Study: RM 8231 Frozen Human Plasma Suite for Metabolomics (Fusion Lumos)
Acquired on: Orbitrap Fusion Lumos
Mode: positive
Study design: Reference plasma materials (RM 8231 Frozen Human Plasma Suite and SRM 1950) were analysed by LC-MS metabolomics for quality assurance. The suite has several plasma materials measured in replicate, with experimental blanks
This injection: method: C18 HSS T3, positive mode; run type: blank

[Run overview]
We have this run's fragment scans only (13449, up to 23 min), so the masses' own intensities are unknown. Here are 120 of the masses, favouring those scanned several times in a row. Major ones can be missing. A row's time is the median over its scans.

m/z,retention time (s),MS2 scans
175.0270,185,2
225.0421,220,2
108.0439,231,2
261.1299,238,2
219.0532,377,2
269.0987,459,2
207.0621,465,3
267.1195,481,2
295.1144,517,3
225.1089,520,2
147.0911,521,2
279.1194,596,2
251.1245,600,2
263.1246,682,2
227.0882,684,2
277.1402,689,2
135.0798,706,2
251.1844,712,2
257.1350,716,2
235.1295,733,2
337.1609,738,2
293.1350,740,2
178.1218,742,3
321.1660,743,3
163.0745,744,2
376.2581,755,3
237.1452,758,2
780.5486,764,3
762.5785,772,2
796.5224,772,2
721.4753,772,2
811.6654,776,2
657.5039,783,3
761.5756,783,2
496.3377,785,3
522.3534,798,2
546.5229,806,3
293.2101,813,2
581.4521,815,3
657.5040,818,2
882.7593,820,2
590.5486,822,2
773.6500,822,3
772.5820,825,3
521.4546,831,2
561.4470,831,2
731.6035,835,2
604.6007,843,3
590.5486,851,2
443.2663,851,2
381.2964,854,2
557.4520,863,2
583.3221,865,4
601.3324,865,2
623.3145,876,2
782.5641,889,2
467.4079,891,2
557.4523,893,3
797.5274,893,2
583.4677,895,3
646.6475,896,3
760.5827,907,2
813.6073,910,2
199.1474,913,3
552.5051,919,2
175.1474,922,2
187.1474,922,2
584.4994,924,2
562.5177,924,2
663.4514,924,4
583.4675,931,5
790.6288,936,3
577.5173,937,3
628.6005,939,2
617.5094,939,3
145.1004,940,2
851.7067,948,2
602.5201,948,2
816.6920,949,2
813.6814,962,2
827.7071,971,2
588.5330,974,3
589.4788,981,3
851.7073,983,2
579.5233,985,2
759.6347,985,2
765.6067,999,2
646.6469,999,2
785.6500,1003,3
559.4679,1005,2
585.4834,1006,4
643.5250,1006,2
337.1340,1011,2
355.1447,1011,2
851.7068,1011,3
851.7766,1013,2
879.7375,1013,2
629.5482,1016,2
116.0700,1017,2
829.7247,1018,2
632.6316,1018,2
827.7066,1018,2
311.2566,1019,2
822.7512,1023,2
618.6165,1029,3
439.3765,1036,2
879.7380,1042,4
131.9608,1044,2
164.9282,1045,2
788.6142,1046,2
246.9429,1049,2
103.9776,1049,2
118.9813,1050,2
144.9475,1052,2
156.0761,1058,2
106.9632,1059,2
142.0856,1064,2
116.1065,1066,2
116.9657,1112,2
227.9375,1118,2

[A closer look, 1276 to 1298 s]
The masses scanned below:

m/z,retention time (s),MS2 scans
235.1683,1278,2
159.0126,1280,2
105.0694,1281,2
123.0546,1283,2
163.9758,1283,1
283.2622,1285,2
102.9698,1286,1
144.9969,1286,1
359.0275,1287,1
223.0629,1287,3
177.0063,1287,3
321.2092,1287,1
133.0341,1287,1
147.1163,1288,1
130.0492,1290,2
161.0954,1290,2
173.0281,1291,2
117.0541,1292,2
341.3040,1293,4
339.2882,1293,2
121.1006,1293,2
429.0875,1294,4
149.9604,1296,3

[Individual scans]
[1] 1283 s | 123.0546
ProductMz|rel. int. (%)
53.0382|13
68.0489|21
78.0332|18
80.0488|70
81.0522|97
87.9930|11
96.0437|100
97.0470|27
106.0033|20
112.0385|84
Ion C6H7N2O+, likely [M+H]+ of C6H6N2O; structure open. Some main peaks are unassigned, so the spectrum may be mixed.

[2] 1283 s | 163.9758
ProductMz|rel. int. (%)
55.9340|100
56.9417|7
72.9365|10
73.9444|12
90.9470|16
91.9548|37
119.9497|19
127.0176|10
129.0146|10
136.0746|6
Likely inorganic or metal-containing ion.

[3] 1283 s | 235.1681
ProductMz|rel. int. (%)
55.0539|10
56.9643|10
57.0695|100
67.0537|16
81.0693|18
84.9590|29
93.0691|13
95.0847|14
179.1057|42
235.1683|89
Tentatively 3,5-Ditert-butyl-4-hydroxybenzaldehyde, CC(C)(C)c1cc(C=O)cc(C(C)(C)C)c1O or a related isomer (C15H22O2, [M+H]+).
Possible structures for C15H22O2 [M+H]+ (probability):
- 3,5-Ditert-butyl-4-hydroxybenzaldehyde, CC(C)(C)c1cc(C=O)cc(C(C)(C)C)c1O, p=13%
- 3,5-Di-tert-butylsalicylaldehyde, CC(C)(C)c1cc(C=O)c(O)c(C(C)(C)C)c1, p=12%
- other, p=75%
Fragment ions:
- 55.0539 = C4H7+
- 57.0695 = C4H9+
- 67.0537 = C5H7+
- 81.0693 = C6H9+
- 93.0691 = C7H9+
- 95.0847 = C7H11+
- 179.1057 = C11H15O2+
- 235.1683 = C15H23O2+ (precursor)

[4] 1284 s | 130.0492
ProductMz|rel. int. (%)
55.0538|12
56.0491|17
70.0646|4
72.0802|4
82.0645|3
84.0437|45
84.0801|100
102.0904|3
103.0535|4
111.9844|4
Ion C5H8NO3+, likely [M+H]+ of C5H7NO3; structure open.

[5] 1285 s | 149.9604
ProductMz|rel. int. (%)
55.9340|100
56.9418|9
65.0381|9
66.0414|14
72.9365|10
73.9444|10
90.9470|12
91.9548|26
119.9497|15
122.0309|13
Probably not a sample metabolite as such: iron adduct ion, FeC2H6O4+.

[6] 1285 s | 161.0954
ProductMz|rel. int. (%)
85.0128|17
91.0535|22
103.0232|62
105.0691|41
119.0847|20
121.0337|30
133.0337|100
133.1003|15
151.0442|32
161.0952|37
Ion formula C11H13O+; adduct and structure open. This scan alone may not settle the call. Some main peaks are unassigned, so the spectrum may be mixed.

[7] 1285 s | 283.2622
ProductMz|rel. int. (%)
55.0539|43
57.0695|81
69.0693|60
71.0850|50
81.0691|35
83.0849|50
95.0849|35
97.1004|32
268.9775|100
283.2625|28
Ion formula C18H35O2+; adduct and structure open. Class: Fatty Acyls.
Fragment ions:
- 55.0539 = C4H7+
- 57.0695 = C4H9+
- 69.0693 = C5H9+
- 71.0850 = C5H11+
- 81.0691 = C6H9+
- 83.0849 = C6H11+
- 95.0849 = C7H11+
- 97.1004 = C7H13+
- 283.2625 = C18H35O2+ (precursor)

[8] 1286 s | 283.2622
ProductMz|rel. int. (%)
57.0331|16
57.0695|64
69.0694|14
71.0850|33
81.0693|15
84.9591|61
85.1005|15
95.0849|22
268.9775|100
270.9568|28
Ion formula probably C18H35O2+. Some main peaks are unassigned, so the spectrum may be mixed.

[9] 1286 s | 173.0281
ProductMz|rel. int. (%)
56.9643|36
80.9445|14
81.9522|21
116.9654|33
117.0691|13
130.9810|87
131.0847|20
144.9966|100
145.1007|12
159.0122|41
Likely inorganic or metal-containing ion. This scan alone may not settle the call.

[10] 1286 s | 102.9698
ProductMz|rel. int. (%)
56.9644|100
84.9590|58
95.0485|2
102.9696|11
Probably not a sample metabolite as such: calcium adduct ion, CaCH3O3+.

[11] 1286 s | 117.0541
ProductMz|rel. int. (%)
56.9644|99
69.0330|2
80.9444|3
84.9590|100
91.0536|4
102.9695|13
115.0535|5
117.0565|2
Ion formula probably C5H9O3+. The call may need more than this one scan. Some main peaks are unassigned, so the spectrum may be mixed.

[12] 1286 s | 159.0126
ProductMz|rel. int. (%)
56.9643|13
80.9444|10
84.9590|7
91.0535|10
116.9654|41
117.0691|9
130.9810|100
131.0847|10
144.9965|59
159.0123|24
Precursor loses C2H4 to 130.9810, C3H6 to 116.9654.

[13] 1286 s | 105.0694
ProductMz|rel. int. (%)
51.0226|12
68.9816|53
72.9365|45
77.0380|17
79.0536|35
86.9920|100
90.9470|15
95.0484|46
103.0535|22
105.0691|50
Ion formula probably C8H9+. Possibly formed in the source.

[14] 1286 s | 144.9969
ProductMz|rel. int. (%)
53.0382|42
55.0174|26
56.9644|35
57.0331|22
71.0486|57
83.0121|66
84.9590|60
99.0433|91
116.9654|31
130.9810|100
Likely inorganic or metal-containing ion. This scan alone may not settle the call.

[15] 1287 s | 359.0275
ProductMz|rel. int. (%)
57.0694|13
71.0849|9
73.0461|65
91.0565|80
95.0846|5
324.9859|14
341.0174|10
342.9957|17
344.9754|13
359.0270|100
Low-mass fragments fit 95.0846 C7H11+, 71.0849 C5H11+, 57.0694 C4H9+.

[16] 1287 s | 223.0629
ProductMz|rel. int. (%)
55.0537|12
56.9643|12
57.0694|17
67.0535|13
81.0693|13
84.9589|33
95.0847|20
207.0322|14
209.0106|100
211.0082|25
Low-mass fragments fit 95.0847 C7H11+, 81.0693 C6H9+, 67.0535 C5H7+, 57.0694 C4H9+, 55.0537 C4H7+.

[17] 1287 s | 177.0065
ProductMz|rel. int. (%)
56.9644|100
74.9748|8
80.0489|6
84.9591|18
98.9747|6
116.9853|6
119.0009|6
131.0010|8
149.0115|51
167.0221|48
Probably not a sample metabolite as such: calcium adduct ion, CaC4H9O5+.

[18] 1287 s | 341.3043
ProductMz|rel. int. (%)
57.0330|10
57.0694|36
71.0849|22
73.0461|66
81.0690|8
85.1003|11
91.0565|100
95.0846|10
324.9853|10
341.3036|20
Ion formula C21H41O3+; adduct and structure open. This scan alone may not settle the call. Some main peaks are unassigned, so the spectrum may be mixed.

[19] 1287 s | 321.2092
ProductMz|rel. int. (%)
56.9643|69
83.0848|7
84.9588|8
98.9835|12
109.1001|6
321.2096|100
Low-mass fragments fit 109.1001 C8H13+, 83.0848 C6H11+.

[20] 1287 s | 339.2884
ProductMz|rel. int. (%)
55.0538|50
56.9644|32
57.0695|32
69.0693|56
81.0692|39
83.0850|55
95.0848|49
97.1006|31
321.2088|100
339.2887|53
Ion formula C21H39O3+; adduct and structure open. Class: Glycerolipids.
Fragment ions:
- 55.0538 = C4H7+
- 57.0695 = C4H9+
- 69.0693 = C5H9+
- 81.0692 = C6H9+
- 83.0850 = C6H11+
- 95.0848 = C7H11+
- 97.1006 = C7H13+
- 339.2887 = C21H39O3+ (precursor)

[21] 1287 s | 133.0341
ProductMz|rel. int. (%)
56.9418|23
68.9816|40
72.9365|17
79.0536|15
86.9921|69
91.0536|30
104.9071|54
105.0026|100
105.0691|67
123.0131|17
Probably not a sample metabolite as such: magnesium adduct ion, MgC3H9O4+.

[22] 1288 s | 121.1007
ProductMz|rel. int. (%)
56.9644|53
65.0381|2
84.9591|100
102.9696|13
Ion formula C9H13+; adduct and structure open. Possibly formed in the source. Some main peaks are unassigned, so the spectrum may be mixed.

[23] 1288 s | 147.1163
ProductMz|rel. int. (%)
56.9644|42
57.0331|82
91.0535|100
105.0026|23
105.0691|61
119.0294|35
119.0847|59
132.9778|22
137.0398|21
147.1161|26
Ion formula probably C11H15+. Possibly formed in the source.

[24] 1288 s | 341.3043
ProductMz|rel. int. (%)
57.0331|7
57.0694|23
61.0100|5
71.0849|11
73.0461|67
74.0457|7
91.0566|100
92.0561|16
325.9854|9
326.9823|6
Ion formula C21H41O3+; adduct and structure open. This scan alone may not settle the call. Some main peaks are unassigned, so the spectrum may be mixed.

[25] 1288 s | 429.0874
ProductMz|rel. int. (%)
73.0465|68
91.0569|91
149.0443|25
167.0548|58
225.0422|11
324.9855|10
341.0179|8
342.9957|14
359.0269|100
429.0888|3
Likely siloxane background ion.

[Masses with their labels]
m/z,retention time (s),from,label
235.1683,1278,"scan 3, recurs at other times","tentatively 3,5-Ditert-butyl-4-hydroxybenzaldehyde or an isomer, C15H22O2 [M+H]+, usually a lab contaminant (perhaps background, or a peak's tail)"
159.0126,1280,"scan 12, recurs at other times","no label (perhaps background, or a peak's tail)"
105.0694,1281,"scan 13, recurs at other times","tentatively C8H9+ (perhaps background, or a peak's tail)"
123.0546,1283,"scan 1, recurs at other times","probably C6H6N2O [M+H]+ (the spectrum may be mixed) (perhaps background, or a peak's tail)"
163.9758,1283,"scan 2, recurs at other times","probably an inorganic or metal-containing ion (perhaps background, or a peak's tail)"
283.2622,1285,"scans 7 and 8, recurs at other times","C18H35O2+ (perhaps background, or a peak's tail)"
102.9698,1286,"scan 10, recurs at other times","probably a calcium adduct ion (perhaps background, or a peak's tail)"
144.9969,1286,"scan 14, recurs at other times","probably an inorganic or metal-containing ion (perhaps background, or a peak's tail)"
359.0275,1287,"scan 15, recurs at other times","no label (perhaps background, or a peak's tail)"
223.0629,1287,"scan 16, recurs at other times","no label (perhaps background, or a peak's tail)"
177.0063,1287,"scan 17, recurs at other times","probably a calcium adduct ion (perhaps background, or a peak's tail)"
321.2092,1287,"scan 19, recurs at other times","no label (perhaps background, or a peak's tail)"
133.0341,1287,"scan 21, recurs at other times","probably a magnesium adduct ion (perhaps background, or a peak's tail)"
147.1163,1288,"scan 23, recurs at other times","tentatively C11H15+ (perhaps background, or a peak's tail)"
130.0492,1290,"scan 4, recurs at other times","probably C5H7NO3 [M+H]+ (perhaps background, or a peak's tail)"
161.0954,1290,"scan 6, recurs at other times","probably C11H13O+ (the spectrum may be mixed) (perhaps background, or a peak's tail)"
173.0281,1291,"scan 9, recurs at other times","probably an inorganic or metal-containing ion (perhaps background, or a peak's tail)"
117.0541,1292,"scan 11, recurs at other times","tentatively C5H9O3+ (the spectrum may be mixed) (perhaps background, or a peak's tail)"
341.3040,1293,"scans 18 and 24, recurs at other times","probably C21H41O3+ (the spectrum may be mixed) (perhaps background, or a peak's tail)"
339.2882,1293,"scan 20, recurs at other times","C21H39O3+ (perhaps background, or a peak's tail)"
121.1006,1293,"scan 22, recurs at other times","probably C9H13+ (the spectrum may be mixed) (perhaps background, or a peak's tail)"
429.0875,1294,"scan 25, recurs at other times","probably a siloxane background ion (perhaps background, or a peak's tail)"
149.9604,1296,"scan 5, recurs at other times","probably an iron adduct ion (perhaps background, or a peak's tail)"